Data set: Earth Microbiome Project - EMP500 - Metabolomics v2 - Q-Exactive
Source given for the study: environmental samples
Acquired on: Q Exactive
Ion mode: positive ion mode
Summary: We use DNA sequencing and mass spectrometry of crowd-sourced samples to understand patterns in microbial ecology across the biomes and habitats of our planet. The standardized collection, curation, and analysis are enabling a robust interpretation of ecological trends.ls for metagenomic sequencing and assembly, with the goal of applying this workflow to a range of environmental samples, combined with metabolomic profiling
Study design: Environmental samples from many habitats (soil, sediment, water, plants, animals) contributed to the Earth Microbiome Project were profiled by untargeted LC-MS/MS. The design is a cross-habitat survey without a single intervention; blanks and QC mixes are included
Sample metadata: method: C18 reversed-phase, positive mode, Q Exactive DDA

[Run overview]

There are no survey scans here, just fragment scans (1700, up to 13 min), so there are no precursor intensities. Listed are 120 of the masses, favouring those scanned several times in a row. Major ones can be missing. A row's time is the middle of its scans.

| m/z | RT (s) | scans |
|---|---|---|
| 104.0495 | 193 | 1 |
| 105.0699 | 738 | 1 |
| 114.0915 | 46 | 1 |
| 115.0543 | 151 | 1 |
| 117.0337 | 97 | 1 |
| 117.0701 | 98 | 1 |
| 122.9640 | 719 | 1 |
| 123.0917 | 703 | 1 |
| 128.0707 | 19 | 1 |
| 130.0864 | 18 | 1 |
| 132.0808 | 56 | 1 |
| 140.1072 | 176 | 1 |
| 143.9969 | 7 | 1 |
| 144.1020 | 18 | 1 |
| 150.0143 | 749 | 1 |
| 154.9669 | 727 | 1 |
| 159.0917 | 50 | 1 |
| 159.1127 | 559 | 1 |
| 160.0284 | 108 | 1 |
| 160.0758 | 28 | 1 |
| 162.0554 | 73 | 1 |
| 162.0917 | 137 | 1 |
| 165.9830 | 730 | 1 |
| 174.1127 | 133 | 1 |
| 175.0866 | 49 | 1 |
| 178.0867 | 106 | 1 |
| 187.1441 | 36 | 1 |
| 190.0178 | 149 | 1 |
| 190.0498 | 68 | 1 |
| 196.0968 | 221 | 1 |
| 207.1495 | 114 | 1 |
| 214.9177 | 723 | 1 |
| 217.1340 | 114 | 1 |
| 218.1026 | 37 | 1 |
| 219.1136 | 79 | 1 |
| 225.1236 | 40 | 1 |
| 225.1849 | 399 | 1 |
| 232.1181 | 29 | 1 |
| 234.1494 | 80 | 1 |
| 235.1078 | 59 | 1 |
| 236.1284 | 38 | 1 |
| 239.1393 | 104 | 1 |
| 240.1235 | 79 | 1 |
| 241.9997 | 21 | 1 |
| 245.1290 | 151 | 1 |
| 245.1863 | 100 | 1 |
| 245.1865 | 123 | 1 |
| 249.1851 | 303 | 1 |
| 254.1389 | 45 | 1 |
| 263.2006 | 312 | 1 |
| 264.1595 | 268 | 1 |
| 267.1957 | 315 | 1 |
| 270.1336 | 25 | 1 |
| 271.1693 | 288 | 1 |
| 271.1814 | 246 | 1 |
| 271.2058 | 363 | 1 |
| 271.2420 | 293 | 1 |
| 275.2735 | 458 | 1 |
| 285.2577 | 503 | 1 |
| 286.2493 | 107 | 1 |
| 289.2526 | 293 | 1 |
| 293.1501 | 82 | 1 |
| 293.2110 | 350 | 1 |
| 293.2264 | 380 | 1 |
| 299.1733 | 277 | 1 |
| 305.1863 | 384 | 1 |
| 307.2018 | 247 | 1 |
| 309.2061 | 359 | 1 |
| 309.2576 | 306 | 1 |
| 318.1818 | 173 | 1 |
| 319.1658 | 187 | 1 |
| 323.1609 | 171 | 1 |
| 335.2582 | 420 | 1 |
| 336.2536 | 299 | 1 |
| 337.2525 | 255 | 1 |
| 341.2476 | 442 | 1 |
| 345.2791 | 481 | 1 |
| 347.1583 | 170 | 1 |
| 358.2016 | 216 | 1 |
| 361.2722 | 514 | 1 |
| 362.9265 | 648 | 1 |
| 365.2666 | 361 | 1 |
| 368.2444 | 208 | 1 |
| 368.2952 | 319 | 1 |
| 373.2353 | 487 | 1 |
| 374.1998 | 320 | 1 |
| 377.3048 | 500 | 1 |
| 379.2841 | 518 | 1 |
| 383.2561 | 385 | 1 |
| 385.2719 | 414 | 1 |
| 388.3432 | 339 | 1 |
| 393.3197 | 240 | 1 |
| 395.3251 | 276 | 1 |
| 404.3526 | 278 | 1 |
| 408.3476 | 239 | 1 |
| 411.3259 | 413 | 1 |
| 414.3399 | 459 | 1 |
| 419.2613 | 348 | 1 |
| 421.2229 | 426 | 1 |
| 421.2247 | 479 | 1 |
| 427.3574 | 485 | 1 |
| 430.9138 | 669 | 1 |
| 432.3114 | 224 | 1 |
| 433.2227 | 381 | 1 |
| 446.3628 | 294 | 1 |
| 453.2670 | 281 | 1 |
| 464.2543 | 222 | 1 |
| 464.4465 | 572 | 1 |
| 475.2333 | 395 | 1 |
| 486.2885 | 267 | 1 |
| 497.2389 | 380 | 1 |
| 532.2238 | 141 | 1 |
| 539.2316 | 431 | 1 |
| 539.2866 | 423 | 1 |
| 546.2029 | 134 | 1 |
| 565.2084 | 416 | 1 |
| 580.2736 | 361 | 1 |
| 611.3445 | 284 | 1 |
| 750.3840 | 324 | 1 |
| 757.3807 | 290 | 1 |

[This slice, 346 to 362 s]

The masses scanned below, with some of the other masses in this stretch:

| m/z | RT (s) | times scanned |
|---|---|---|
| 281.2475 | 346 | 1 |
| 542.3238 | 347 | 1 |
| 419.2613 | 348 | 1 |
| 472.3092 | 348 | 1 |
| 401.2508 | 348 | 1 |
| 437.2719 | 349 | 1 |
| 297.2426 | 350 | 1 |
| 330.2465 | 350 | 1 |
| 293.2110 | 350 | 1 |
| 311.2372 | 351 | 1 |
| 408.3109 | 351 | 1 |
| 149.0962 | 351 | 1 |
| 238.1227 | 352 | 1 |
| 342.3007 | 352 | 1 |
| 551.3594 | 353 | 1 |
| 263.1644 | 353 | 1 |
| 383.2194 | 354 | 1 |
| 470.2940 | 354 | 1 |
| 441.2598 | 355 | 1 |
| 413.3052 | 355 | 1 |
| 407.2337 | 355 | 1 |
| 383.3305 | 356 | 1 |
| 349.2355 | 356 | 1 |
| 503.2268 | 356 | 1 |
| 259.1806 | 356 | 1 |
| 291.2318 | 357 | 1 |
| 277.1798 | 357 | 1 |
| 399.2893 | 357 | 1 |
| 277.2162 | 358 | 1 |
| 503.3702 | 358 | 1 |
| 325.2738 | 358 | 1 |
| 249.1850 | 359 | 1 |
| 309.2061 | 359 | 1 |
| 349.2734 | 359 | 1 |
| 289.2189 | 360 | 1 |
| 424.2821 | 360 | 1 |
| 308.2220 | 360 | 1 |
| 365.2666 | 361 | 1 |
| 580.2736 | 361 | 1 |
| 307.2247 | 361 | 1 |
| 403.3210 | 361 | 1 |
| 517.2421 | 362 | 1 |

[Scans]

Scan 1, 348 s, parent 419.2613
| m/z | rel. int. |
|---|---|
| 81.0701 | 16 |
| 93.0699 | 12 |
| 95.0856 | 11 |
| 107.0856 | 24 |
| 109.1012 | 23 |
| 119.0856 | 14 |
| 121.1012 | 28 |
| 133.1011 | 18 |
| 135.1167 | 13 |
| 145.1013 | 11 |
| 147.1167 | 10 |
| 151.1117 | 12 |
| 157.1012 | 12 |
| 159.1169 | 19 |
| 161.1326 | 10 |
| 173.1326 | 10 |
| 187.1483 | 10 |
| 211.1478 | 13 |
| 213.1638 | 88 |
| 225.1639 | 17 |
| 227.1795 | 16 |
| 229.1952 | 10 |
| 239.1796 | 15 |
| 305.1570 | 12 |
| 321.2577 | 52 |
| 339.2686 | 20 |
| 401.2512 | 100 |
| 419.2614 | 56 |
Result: Formula only (level 4): ion C25H39O3S+; adduct uncertain.
Peak formulas, by exact mass:
- 81.0701 = C6H9+
- 93.0699 = C7H9+
- 95.0856 = C7H11+
- 107.0856 = C8H11+
- 109.1012 = C8H13+
- 119.0856 = C9H11+
- 133.1011 = C10H13+
- 135.1167 = C10H15+
- 145.1013 = C11H13+
- 147.1167 = C11H15+
- 151.1117 = C10H15O+
- 157.1012 = C12H13+
- 159.1169 = C12H15+
- 161.1326 = C12H17+
- 173.1326 = C13H17+
- 187.1483 = C14H19+
- 211.1478 = C16H19+
- 213.1638 = C16H21+
- 225.1639 = C17H21+
- 227.1795 = C17H23+
- 229.1952 = C17H25+
- 239.1796 = C18H23+
- 305.1570 = C18H25O2S+
- 321.2577 = C24H33+
- 339.2686 = C24H35O+
- 401.2512 = C25H37O2S+
- 419.2614 = C25H39O3S+ precursor

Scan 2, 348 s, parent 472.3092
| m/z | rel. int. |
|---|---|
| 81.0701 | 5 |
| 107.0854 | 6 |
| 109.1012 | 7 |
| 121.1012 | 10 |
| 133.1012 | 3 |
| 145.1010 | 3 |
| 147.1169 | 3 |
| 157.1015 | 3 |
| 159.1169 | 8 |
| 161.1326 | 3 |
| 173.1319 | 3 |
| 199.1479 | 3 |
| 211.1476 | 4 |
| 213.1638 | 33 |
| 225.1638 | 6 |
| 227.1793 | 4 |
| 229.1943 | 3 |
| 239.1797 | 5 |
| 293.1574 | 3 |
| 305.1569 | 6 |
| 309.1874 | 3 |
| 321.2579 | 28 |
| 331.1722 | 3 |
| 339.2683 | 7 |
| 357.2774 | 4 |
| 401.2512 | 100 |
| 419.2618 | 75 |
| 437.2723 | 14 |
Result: Likely formula C25H42O5S ([M+NH4]+, ion C25H46NO5S+). Confidence 0.91. Likely class: Steroids and steroid derivatives.
Peak formulas, by exact mass:
- 81.0701 = C6H9+
- 107.0854 = C8H11+
- 109.1012 = C8H13+
- 159.1169 = C12H15+
- 213.1638 = C16H21+
- 225.1638 = C17H21+
- 239.1797 = C18H23+
- 321.2579 = C24H33+
- 339.2683 = C24H35O+
- 401.2512 = C25H37O2S+
- 419.2618 = C25H39O3S+
- 437.2723 = C25H41O4S+

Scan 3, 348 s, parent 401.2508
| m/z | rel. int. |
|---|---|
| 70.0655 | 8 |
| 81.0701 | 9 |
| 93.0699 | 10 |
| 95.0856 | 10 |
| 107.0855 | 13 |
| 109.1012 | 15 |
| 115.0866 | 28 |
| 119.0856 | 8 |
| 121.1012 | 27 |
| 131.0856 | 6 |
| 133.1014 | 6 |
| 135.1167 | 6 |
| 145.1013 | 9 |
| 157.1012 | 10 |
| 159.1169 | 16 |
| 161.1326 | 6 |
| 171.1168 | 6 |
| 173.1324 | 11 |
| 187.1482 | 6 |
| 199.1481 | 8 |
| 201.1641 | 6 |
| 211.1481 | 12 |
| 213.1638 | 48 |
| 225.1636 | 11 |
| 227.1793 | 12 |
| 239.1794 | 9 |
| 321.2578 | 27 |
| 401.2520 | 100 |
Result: Low-mass fragments fit 173.1324 C13H17+, 171.1168 C13H15+, 161.1326 C12H17+, 159.1169 C12H15+, 157.1012 C12H13+, 145.1013 C11H13+, 135.1167 C10H15+, 133.1014 C10H13+, 131.0856 C10H11+, 119.0856 C9H11+, 115.0866 C5H11N2O+, 109.1012 C8H13+, 107.0855 C8H11+, 95.0856 C7H11+, 93.0699 C7H9+, 81.0701 C6H9+, 70.0655 C4H8N+. Often a marker: 70.0655 (proline immonium); isomers are possible. No confident formula. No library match.

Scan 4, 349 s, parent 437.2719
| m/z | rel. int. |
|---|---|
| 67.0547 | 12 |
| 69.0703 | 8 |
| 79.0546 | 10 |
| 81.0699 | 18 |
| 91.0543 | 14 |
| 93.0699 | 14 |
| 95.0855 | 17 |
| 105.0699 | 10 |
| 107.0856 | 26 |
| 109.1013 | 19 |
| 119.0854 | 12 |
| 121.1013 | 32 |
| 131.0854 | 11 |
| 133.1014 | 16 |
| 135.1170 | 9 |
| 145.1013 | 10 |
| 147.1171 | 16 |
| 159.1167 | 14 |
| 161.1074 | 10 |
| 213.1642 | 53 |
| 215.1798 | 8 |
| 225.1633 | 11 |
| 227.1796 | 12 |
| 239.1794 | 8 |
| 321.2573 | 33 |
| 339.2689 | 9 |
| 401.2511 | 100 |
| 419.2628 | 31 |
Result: Elutes with scan 2, and the two masses fit one molecule, C25H42O5S, as [M+NH4]+ there and [M+H-H2O]+ here. The ion is then C25H41O4S+.
Peak formulas, by exact mass:
- 67.0547 = C5H7+
- 69.0703 = C5H9+
- 79.0546 = C6H7+
- 81.0699 = C6H9+
- 91.0543 = C7H7+
- 93.0699 = C7H9+
- 95.0855 = C7H11+
- 105.0699 = C8H9+
- 107.0856 = C8H11+
- 109.1013 = C8H13+
- 119.0854 = C9H11+
- 131.0854 = C10H11+
- 133.1014 = C10H13+
- 135.1170 = C10H15+
- 145.1013 = C11H13+
- 147.1171 = C11H15+
- 159.1167 = C12H15+
- 213.1642 = C16H21+
- 215.1798 = C16H23+
- 225.1633 = C17H21+
- 227.1796 = C17H23+
- 239.1794 = C18H23+
- 321.2573 = C24H33+
- 339.2689 = C24H35O+
- 401.2511 = C25H37O2S+
- 419.2628 = C25H39O3S+

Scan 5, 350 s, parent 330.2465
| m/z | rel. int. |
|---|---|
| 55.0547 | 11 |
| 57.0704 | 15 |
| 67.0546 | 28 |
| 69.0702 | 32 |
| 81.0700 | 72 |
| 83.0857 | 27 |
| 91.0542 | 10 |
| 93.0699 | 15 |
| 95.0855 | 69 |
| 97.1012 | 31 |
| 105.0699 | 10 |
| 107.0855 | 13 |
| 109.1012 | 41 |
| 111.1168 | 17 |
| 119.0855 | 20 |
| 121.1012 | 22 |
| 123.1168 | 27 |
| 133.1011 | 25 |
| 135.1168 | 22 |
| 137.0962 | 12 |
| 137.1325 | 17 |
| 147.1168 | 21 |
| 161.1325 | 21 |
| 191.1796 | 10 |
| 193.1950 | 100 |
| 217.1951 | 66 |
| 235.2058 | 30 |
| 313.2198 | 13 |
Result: Formula only (level 4): C18H35NO2S, [M+H]+.
Peak formulas, by exact mass:
- 55.0547 = C4H7+
- 57.0704 = C4H9+
- 67.0546 = C5H7+
- 69.0702 = C5H9+
- 81.0700 = C6H9+
- 83.0857 = C6H11+
- 91.0542 = C7H7+
- 93.0699 = C7H9+
- 95.0855 = C7H11+
- 97.1012 = C7H13+
- 105.0699 = C8H9+
- 107.0855 = C8H11+
- 109.1012 = C8H13+
- 111.1168 = C8H15+
- 119.0855 = C9H11+
- 123.1168 = C9H15+
- 133.1011 = C10H13+
- 135.1168 = C10H15+
- 137.0962 = C9H13O+
- 137.1325 = C10H17+
- 147.1168 = C11H15+
- 161.1325 = C12H17+
- 191.1796 = C14H23+
- 193.1950 = C14H25+
- 217.1951 = C16H25+
- 235.2058 = C16H27O+
- 313.2198 = C18H33O2S+

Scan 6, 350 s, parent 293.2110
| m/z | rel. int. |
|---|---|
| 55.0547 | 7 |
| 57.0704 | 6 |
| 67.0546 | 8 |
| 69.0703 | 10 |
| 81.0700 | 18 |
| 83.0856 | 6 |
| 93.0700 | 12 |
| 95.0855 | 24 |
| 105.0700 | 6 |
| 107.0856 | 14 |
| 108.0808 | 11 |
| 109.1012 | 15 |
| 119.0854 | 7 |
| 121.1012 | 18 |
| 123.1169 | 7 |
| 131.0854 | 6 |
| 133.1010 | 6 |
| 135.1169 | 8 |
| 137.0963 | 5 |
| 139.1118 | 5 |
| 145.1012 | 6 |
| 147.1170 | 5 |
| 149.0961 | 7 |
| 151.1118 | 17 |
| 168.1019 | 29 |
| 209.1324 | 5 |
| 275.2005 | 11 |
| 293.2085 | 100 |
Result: Precursor loses H2O to 275.2005. Low-mass fragments fit 151.1118 C10H15O+, 149.0961 C10H13O+, 147.1170 C11H15+, 145.1012 C11H13+, 139.1118 C9H15O+, 137.0963 C9H13O+, 135.1169 C10H15+, 133.1010 C10H13+, 131.0854 C10H11+, 123.1169 C9H15+, 119.0854 C9H11+, 109.1012 C8H13+, 107.0856 C8H11+, 105.0700 C8H9+, 95.0855 C7H11+, 93.0700 C7H9+, 83.0856 C6H11+, 81.0700 C6H9+, 69.0703 C5H9+, 67.0546 C5H7+, 57.0704 C4H9+, 55.0547 C4H7+. No confident formula. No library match.

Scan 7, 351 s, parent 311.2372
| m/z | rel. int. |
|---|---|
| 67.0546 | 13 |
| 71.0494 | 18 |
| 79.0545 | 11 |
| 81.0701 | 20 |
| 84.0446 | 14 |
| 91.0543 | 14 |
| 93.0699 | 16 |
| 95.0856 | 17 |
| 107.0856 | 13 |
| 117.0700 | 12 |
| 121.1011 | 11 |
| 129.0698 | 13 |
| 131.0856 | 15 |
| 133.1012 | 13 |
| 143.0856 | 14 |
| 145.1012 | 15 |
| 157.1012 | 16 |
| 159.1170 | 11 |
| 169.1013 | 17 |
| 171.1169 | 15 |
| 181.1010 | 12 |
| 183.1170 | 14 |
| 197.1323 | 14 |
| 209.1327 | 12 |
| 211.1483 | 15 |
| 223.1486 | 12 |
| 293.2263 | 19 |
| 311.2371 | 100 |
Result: Tentatively the lipid FA 22:6 (C22H32O2, [M+H-H2O]+). Confidence 0.54.
Peak formulas, by exact mass:
- 67.0546 = C5H7+
- 71.0494 = C4H7O+
- 79.0545 = C6H7+
- 81.0701 = C6H9+
- 91.0543 = C7H7+
- 93.0699 = C7H9+
- 95.0856 = C7H11+
- 107.0856 = C8H11+
- 117.0700 = C9H9+
- 129.0698 = C10H9+
- 131.0856 = C10H11+
- 133.1012 = C10H13+
- 143.0856 = C11H11+
- 145.1012 = C11H13+
- 157.1012 = C12H13+
- 159.1170 = C12H15+
- 169.1013 = C13H13+
- 171.1169 = C13H15+
- 181.1010 = C14H13+
- 183.1170 = C14H15+
- 197.1323 = C15H17+
- 209.1327 = C16H17+
- 211.1483 = C16H19+
- 223.1486 = C17H19+
- 293.2263 = C22H29+
- 311.2371 = C22H31O+ precursor

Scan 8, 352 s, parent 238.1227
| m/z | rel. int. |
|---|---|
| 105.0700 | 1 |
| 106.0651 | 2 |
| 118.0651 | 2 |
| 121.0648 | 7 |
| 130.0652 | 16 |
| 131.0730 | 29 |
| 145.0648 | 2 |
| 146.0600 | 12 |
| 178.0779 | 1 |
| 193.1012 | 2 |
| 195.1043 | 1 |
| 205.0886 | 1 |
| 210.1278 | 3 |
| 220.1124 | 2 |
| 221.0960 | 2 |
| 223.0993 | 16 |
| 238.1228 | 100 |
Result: Ion formula C16H16NO+; adduct and structure open. Confidence 1.00.
Peak formulas, by exact mass:
- 106.0651 = C7H8N+
- 118.0651 = C8H8N+
- 121.0648 = C8H9O+
- 130.0652 = C9H8N+
- 131.0730 = C9H9N+•
- 145.0648 = C10H9O+
- 146.0600 = C9H8NO+
- 193.1012 = C15H13+
- 210.1278 = C15H16N+
- 220.1124 = C16H14N+
- 221.0960 = C16H13O+
- 223.0993 = C15H13NO+•
- 238.1228 = C16H16NO+ precursor

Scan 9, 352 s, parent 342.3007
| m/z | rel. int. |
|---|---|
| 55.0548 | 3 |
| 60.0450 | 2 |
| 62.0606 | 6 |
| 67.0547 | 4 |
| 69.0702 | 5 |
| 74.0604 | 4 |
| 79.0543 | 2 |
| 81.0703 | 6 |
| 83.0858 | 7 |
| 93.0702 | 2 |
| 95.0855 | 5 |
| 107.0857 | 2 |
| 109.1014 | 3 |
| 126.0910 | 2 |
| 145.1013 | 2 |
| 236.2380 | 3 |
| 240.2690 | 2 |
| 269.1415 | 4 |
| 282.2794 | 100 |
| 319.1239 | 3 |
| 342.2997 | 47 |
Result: Likely formula C20H39NO3 ([M+H]+, ion C20H40NO3+). Confidence 0.82.
Peak formulas, by exact mass:
- 62.0606 = C2H8NO+
- 69.0702 = C5H9+
- 81.0703 = C6H9+
- 83.0858 = C6H11+
- 95.0855 = C7H11+
- 282.2794 = C18H36NO+
- 342.2997 = C20H40NO3+ precursor

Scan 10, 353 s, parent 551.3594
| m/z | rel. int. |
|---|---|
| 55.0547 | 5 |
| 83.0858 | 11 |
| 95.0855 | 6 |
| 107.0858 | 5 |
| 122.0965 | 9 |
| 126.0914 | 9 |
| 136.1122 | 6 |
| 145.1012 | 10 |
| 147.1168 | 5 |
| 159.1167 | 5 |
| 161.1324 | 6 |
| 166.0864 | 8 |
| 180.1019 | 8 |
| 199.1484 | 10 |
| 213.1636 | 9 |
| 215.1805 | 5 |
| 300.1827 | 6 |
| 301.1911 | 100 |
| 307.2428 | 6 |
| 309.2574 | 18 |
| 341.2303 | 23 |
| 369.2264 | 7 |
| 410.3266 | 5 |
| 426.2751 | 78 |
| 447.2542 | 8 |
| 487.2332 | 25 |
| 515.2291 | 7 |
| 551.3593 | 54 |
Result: Low-mass fragments fit 166.0864 C9H12NO2+, 161.1324 C12H17+, 159.1167 C12H15+, 145.1012 C11H13+, 136.1122 C9H14N+, 126.0914 C7H12NO+, 122.0965 C8H12N+, 95.0855 C7H11+, 83.0858 C6H11+. Candidate ion formulas, none certain: C32H47N4O4+, score 0.14. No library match.

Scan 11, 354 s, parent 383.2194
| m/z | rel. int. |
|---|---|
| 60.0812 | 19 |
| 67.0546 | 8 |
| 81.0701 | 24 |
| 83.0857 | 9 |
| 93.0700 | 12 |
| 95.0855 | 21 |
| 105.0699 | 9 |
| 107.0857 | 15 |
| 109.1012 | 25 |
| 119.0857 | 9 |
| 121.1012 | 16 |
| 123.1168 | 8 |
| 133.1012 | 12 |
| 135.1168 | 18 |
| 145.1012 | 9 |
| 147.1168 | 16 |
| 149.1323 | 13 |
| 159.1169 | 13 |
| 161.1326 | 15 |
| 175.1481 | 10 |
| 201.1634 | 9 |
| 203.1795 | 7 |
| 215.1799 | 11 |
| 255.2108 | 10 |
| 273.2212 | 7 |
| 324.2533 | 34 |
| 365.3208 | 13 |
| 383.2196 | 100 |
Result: Likely formula C22H32O4 ([M+Na]+, ion C22H32NaO4+). A better scan would help confirm this. Confidence 0.75.
Ranked candidates for C22H32O4 [M+Na]+:
- 11,17-dihydroxy-6-methylpregn-4-ene-3,20-dione, CC(=O)C1(O)CCC2C3CC(C)C4=CC(=O)CCC4(C)C3C(O)CC21C, p=0.15
- 6-beta-hydroxymedroxyprogesterone, CC(=O)C1(O)CCC2C3CC(C)(O)C4=CC(=O)CCC4(C)C3CCC21C, p=0.04
- Resocortol, CCC(=O)C1(O)CCC2C3CCC4=CC(=O)CCC4(C)C3C(O)CC21C, p=0.03
- CC12CC(=O)C3C(CCC4CC(O)CCC43C)C1CCC2C(=O)CC=O, p=0.03
- other, p=0.75
Peak formulas, by exact mass:
- 67.0546 = C5H7+
- 81.0701 = C6H9+
- 83.0857 = C6H11+
- 93.0700 = C7H9+
- 95.0855 = C7H11+
- 105.0699 = C8H9+
- 107.0857 = C8H11+
- 109.1012 = C8H13+
- 119.0857 = C9H11+
- 123.1168 = C9H15+
- 133.1012 = C10H13+
- 135.1168 = C10H15+
- 145.1012 = C11H13+
- 147.1168 = C11H15+
- 149.1323 = C11H17+
- 159.1169 = C12H15+
- 161.1326 = C12H17+
- 175.1481 = C13H19+
- 201.1634 = C15H21+
- 203.1795 = C15H23+
- 215.1799 = C16H23+
- 255.2108 = C19H27+
- 273.2212 = C19H29O+
- 383.2196 = C22H32NaO4+ precursor

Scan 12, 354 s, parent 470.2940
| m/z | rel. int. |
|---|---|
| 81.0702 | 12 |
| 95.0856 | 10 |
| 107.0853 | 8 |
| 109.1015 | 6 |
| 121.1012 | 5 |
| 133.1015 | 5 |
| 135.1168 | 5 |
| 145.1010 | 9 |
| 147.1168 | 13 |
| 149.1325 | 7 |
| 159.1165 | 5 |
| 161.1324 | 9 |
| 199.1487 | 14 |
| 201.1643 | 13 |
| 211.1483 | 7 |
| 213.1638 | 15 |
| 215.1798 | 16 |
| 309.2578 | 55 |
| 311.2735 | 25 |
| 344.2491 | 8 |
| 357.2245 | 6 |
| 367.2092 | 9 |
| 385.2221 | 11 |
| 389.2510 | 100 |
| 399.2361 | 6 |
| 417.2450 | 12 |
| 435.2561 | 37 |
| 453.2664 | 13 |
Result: Ion formula probably C25H44NO5S+. Confidence 0.73.
Peak formulas, by exact mass:
- 81.0702 = C6H9+
- 95.0856 = C7H11+
- 107.0853 = C8H11+
- 109.1015 = C8H13+
- 133.1015 = C10H13+
- 135.1168 = C10H15+
- 145.1010 = C11H13+
- 147.1168 = C11H15+
- 149.1325 = C11H17+
- 159.1165 = C12H15+
- 161.1324 = C12H17+
- 199.1487 = C15H19+
- 201.1643 = C15H21+
- 211.1483 = C16H19+
- 213.1638 = C16H21+
- 215.1798 = C16H23+
- 309.2578 = C23H33+
- 311.2735 = C23H35+
- 357.2245 = C23H33OS+
- 367.2092 = C24H31OS+
- 389.2510 = C24H37O2S+
- 399.2361 = C25H35O2S+
- 417.2450 = C25H37O3S+
- 435.2561 = C25H39O4S+
- 453.2664 = C25H41O5S+

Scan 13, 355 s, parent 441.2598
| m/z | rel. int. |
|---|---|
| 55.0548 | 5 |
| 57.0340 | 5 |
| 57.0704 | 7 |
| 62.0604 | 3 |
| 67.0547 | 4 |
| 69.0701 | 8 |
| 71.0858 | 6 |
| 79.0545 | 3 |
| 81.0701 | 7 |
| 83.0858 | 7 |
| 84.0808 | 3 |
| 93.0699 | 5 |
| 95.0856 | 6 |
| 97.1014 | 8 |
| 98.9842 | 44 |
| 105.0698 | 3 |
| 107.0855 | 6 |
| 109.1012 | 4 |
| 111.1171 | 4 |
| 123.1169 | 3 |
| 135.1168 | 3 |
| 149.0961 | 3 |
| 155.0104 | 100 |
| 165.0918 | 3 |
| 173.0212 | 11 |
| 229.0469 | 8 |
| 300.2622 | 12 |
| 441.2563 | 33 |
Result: Tentatively the lipid LPG O-14:1 (C20H41O8P, [M+H]+). Confidence 0.62.
Peak formulas, by exact mass:
- 55.0548 = C4H7+
- 57.0340 = C3H5O+
- 57.0704 = C4H9+
- 67.0547 = C5H7+
- 69.0701 = C5H9+
- 71.0858 = C5H11+
- 81.0701 = C6H9+
- 83.0858 = C6H11+
- 93.0699 = C7H9+
- 95.0856 = C7H11+
- 97.1014 = C7H13+
- 98.9842 = H4O4P+
- 107.0855 = C8H11+
- 109.1012 = C8H13+
- 155.0104 = C3H8O5P+
- 173.0212 = C3H10O6P+
- 229.0469 = C6H14O7P+
- 441.2563 = C20H42O8P+ precursor

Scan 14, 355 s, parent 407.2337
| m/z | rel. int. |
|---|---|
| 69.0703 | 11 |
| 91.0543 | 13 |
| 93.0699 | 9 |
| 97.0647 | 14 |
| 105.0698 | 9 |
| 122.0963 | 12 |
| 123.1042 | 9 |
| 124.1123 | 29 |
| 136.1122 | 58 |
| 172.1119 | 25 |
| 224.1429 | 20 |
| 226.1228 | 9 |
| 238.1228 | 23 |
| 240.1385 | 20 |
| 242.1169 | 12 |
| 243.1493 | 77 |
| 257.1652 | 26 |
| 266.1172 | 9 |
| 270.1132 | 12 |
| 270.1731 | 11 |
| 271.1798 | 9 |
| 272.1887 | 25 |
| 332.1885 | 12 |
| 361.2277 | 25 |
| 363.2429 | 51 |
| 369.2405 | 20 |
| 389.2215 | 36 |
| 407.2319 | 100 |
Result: Ion formula probably C25H31N2O3+. Confidence 0.56.
Ranked candidates for C25H30N2O3 [M+H]+:
- C=CCN1C(=O)N(CC=C)C(Cc2ccccc2)C(O)C(O)C1Cc1ccccc1, p=0.39
- other, p=0.61
Peak formulas, by exact mass:
- 69.0703 = C5H9+
- 91.0543 = C7H7+
- 93.0699 = C7H9+
- 97.0647 = C6H9O+
- 105.0698 = C8H9+
- 122.0963 = C8H12N+
- 124.1123 = C8H14N+
- 136.1122 = C9H14N+
- 172.1119 = C12H14N+
- 224.1429 = C16H18N+
- 226.1228 = C15H16NO+
- 238.1228 = C16H16NO+
- 240.1385 = C16H18NO+
- 242.1169 = C15H16NO2+
- 243.1493 = C15H19N2O+
- 257.1652 = C16H21N2O+
- 266.1172 = C17H16NO2+
- 270.1132 = C16H16NO3+
- 270.1731 = C17H22N2O+•
- 271.1798 = C17H23N2O+
- 272.1887 = C17H24N2O+•
- 332.1885 = C22H24N2O+•
- 361.2277 = C24H29N2O+
- 363.2429 = C24H31N2O+
- 389.2215 = C25H29N2O2+
- 407.2319 = C25H31N2O3+ precursor

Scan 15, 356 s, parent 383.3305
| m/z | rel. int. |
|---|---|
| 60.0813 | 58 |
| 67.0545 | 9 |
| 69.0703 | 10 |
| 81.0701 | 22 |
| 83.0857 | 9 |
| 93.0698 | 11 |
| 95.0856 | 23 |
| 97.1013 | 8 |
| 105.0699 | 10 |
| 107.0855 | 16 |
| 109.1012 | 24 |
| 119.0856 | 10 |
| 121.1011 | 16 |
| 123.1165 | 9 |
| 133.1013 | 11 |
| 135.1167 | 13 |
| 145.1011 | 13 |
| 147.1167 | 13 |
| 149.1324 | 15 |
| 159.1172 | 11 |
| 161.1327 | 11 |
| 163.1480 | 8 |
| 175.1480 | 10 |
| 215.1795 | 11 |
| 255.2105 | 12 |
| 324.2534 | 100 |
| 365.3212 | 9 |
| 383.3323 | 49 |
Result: Ion formula probably C27H43O+. Confidence 0.60.
Peak formulas, by exact mass:
- 67.0545 = C5H7+
- 69.0703 = C5H9+
- 81.0701 = C6H9+
- 83.0857 = C6H11+
- 93.0698 = C7H9+
- 95.0856 = C7H11+
- 97.1013 = C7H13+
- 105.0699 = C8H9+
- 107.0855 = C8H11+
- 109.1012 = C8H13+
- 119.0856 = C9H11+
- 123.1165 = C9H15+
- 133.1013 = C10H13+
- 135.1167 = C10H15+
- 145.1011 = C11H13+
- 147.1167 = C11H15+
- 149.1324 = C11H17+
- 159.1172 = C12H15+
- 161.1327 = C12H17+
- 163.1480 = C12H19+
- 175.1480 = C13H19+
- 215.1795 = C16H23+
- 255.2105 = C19H27+
- 365.3212 = C27H41+
- 383.3323 = C27H43O+ precursor

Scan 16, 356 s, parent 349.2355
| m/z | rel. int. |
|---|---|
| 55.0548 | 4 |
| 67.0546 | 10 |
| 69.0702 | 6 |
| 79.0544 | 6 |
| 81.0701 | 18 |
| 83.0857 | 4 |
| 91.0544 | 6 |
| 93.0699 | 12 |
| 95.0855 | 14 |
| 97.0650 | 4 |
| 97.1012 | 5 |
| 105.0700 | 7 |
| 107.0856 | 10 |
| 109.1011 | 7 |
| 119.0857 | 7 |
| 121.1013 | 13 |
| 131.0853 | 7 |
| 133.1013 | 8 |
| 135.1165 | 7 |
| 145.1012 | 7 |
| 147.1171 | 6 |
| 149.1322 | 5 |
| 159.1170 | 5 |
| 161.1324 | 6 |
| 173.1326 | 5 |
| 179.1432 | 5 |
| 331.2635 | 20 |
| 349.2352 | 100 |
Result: Likely formula C19H34O4 ([M+Na]+, ion C19H34NaO4+). Confidence 0.72.
Peak formulas, by exact mass:
- 55.0548 = C4H7+
- 67.0546 = C5H7+
- 69.0702 = C5H9+
- 79.0544 = C6H7+
- 81.0701 = C6H9+
- 83.0857 = C6H11+
- 91.0544 = C7H7+
- 93.0699 = C7H9+
- 95.0855 = C7H11+
- 97.0650 = C6H9O+
- 97.1012 = C7H13+
- 105.0700 = C8H9+
- 107.0856 = C8H11+
- 109.1011 = C8H13+
- 119.0857 = C9H11+
- 131.0853 = C10H11+
- 133.1013 = C10H13+
- 135.1165 = C10H15+
- 145.1012 = C11H13+
- 147.1171 = C11H15+
- 149.1322 = C11H17+
- 159.1170 = C12H15+
- 161.1324 = C12H17+
- 173.1326 = C13H17+
- 179.1432 = C12H19O+
- 349.2352 = C19H34NaO4+ precursor

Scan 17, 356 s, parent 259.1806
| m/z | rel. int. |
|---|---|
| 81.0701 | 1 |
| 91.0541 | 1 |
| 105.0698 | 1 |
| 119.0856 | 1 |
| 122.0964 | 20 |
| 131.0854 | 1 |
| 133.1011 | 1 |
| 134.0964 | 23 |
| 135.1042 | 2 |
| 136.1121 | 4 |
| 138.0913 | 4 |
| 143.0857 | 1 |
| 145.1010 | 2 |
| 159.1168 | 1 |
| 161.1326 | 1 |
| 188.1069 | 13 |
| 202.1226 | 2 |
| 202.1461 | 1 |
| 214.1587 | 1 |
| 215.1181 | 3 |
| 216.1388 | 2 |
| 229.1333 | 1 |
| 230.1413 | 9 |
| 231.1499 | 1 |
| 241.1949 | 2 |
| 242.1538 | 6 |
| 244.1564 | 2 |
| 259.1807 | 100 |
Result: Ion formula C16H23N2O+; adduct and structure open. Confidence 0.95.
Ranked candidates for C16H22N2O [M+H]+:
- CCC1=C(C)C(=O)NC1=Cc1[nH]c(C)c(CC)c1C, p=0.11
- other, p=0.89
Peak formulas, by exact mass:
- 81.0701 = C6H9+
- 91.0541 = C7H7+
- 105.0698 = C8H9+
- 119.0856 = C9H11+
- 122.0964 = C8H12N+
- 131.0854 = C10H11+
- 133.1011 = C10H13+
- 134.0964 = C9H12N+
- 136.1121 = C9H14N+
- 138.0913 = C8H12NO+
- 143.0857 = C11H11+
- 145.1010 = C11H13+
- 159.1168 = C12H15+
- 161.1326 = C12H17+
- 188.1069 = C12H14NO+
- 202.1226 = C13H16NO+
- 214.1587 = C15H20N+
- 215.1181 = C13H15N2O+
- 216.1388 = C14H18NO+
- 229.1333 = C14H17N2O+
- 230.1413 = C14H18N2O+•
- 231.1499 = C14H19N2O+
- 242.1538 = C16H20NO+
- 259.1807 = C16H23N2O+ precursor

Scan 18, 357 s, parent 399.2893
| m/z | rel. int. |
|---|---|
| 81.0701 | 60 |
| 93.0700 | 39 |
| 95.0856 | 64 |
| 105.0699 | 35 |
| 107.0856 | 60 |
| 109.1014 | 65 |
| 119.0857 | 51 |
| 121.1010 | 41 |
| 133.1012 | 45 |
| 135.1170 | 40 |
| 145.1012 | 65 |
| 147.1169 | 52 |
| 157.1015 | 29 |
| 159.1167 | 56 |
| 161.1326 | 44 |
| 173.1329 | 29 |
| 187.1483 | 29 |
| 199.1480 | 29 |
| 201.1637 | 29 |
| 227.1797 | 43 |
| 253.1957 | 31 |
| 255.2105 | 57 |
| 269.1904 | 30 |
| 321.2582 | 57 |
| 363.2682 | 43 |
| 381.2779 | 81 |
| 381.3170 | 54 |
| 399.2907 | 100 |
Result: Ion formula C26H39O3+; adduct and structure open. Confidence 0.96.
Peak formulas, by exact mass:
- 81.0701 = C6H9+
- 93.0700 = C7H9+
- 95.0856 = C7H11+
- 105.0699 = C8H9+
- 107.0856 = C8H11+
- 109.1014 = C8H13+
- 119.0857 = C9H11+
- 133.1012 = C10H13+
- 135.1170 = C10H15+
- 145.1012 = C11H13+
- 147.1169 = C11H15+
- 157.1015 = C12H13+
- 159.1167 = C12H15+
- 161.1326 = C12H17+
- 173.1329 = C13H17+
- 187.1483 = C14H19+
- 199.1480 = C15H19+
- 201.1637 = C15H21+
- 227.1797 = C17H23+
- 253.1957 = C19H25+
- 255.2105 = C19H27+
- 269.1904 = C19H25O+
- 321.2582 = C24H33+
- 363.2682 = C26H35O+
- 381.2779 = C26H37O2+
- 399.2907 = C26H39O3+ precursor

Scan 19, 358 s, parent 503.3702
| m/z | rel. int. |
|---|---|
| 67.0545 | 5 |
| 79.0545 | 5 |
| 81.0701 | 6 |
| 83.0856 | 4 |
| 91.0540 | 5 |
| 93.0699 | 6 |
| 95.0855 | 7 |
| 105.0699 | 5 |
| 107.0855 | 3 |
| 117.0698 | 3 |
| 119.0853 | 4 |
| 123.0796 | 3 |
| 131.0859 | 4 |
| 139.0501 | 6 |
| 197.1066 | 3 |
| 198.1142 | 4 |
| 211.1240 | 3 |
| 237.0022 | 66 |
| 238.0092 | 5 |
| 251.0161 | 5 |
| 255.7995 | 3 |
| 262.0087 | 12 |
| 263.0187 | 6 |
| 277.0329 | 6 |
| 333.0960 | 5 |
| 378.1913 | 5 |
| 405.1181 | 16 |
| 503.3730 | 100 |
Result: Low-mass fragments fit 139.0501 C6H7N2O2+, 131.0859 C10H11+, 119.0853 C9H11+, 105.0699 C8H9+, 95.0855 C7H11+, 93.0699 C7H9+, 91.0540 C7H7+, 83.0856 C6H11+, 81.0701 C6H9+, 79.0545 C6H7+, 67.0545 C5H7+. No confident formula. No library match.

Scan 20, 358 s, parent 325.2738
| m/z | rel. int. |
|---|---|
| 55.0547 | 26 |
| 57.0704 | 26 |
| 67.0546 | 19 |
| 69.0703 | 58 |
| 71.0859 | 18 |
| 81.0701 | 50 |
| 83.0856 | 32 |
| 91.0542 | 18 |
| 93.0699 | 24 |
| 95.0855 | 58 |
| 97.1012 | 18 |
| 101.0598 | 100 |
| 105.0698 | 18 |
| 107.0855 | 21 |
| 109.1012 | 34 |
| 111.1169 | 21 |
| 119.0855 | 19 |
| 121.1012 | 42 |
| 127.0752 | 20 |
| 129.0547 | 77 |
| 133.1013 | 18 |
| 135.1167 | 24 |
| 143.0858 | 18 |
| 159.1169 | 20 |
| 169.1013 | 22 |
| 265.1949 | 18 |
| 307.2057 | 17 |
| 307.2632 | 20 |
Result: Ion formula C20H37O3+; adduct and structure open. A better scan would help confirm this. Confidence 0.97.
Peak formulas, by exact mass:
- 55.0547 = C4H7+
- 57.0704 = C4H9+
- 67.0546 = C5H7+
- 69.0703 = C5H9+
- 71.0859 = C5H11+
- 81.0701 = C6H9+
- 83.0856 = C6H11+
- 91.0542 = C7H7+
- 93.0699 = C7H9+
- 95.0855 = C7H11+
- 97.1012 = C7H13+
- 101.0598 = C5H9O2+
- 105.0698 = C8H9+
- 107.0855 = C8H11+
- 109.1012 = C8H13+
- 111.1169 = C8H15+
- 119.0855 = C9H11+
- 127.0752 = C7H11O2+
- 129.0547 = C6H9O3+
- 133.1013 = C10H13+
- 135.1167 = C10H15+
- 143.0858 = C11H11+
- 159.1169 = C12H15+
- 307.2632 = C20H35O2+

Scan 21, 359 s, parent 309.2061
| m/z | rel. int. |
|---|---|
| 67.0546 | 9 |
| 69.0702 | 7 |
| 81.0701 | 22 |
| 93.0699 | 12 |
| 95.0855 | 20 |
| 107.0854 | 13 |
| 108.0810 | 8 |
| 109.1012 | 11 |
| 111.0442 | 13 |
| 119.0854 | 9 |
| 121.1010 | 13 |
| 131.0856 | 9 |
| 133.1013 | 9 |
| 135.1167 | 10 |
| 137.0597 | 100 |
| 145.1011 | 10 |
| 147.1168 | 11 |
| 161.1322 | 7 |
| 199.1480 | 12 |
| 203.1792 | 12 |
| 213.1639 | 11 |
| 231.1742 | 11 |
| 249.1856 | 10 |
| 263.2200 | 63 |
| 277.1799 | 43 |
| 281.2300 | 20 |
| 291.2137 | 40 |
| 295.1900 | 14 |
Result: Likely formula C18H28O4 ([M+H]+, ion C18H29O4+). Confidence 0.74.
Peak formulas, by exact mass:
- 67.0546 = C5H7+
- 69.0702 = C5H9+
- 81.0701 = C6H9+
- 93.0699 = C7H9+
- 95.0855 = C7H11+
- 107.0854 = C8H11+
- 109.1012 = C8H13+
- 111.0442 = C6H7O2+
- 119.0854 = C9H11+
- 131.0856 = C10H11+
- 133.1013 = C10H13+
- 135.1167 = C10H15+
- 137.0597 = C8H9O2+
- 145.1011 = C11H13+
- 147.1168 = C11H15+
- 161.1322 = C12H17+
- 199.1480 = C15H19+
- 203.1792 = C15H23+
- 213.1639 = C16H21+
- 231.1742 = C16H23O+
- 249.1856 = C16H25O2+
- 277.1799 = C17H25O3+
- 295.1900 = C17H27O4+

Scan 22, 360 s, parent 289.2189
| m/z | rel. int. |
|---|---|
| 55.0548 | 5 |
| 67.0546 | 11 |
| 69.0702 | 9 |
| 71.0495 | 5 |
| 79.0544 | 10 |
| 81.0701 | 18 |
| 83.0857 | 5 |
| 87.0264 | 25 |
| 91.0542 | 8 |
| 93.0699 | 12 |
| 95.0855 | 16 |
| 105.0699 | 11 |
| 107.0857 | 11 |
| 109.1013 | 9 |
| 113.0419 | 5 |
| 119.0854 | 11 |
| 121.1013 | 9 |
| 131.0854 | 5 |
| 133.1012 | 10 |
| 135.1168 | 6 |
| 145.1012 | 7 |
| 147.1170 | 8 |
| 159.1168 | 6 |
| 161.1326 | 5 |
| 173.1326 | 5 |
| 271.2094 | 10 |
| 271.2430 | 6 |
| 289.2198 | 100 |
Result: Precursor loses H2O to 271.2094. Low-mass fragments fit 83.0857 C6H11+, 81.0701 C6H9+, 79.0544 C6H7+, 71.0495 C4H7O+, 69.0702 C5H9+, 67.0546 C5H7+. Candidate ion formulas, none certain: C16H33O2S+, score 0.20. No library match.

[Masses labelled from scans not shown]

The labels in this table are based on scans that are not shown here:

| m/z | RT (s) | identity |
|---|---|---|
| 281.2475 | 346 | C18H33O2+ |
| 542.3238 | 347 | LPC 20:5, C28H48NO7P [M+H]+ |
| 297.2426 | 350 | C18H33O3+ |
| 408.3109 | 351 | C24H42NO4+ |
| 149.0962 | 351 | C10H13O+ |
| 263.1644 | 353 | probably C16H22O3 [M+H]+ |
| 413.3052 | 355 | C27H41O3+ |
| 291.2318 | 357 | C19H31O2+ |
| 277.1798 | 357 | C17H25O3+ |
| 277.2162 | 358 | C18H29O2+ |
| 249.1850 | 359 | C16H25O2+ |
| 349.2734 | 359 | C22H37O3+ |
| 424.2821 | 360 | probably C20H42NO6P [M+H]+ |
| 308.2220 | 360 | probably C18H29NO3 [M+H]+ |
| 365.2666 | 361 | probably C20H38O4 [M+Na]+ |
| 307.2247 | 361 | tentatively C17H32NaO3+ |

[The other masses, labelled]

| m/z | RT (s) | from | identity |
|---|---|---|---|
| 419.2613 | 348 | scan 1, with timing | probably [M+H-2H2O]+ of the molecule that gives 472.3092 (C25H42O5S) |
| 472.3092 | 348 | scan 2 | probably C25H42O5S [M+NH4]+ |
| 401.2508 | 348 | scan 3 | unlabelled |
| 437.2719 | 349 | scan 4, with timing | probably [M+H-H2O]+ of the molecule that gives 472.3092 (C25H42O5S) |
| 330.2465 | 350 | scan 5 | probably C18H35NO2S [M+H]+ |
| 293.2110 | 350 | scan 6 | unlabelled |
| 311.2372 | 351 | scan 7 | tentatively FA 22:6, C22H32O2 [M+H-H2O]+ |
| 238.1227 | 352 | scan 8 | C16H16NO+ |
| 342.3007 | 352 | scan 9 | probably C20H39NO3 [M+H]+ |
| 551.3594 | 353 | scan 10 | unlabelled |
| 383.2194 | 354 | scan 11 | probably C22H32O4 [M+Na]+ |
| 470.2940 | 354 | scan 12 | tentatively C25H44NO5S+ |
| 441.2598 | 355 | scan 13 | tentatively LPG O-14:1, C20H41O8P [M+H]+ |
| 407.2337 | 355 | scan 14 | tentatively C25H31N2O3+ |
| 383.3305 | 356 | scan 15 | tentatively C27H43O+ |
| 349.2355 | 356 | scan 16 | probably C19H34O4 [M+Na]+ |
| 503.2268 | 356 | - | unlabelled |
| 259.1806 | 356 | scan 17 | C16H23N2O+ |
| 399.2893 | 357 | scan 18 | C26H39O3+ |
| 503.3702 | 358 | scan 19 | unlabelled |
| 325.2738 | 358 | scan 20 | probably C20H37O3+ |
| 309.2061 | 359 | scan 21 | probably C18H28O4 [M+H]+ |
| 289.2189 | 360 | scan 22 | unlabelled |
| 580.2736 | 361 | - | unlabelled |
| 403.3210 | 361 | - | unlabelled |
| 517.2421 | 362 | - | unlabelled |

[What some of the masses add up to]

- At 348 s, 3 masses probably come from one molecule, C25H42O5S: 472.3092 [M+NH4]+, 437.2719 [M+H-H2O]+ and 419.2613 [M+H-2H2O]+.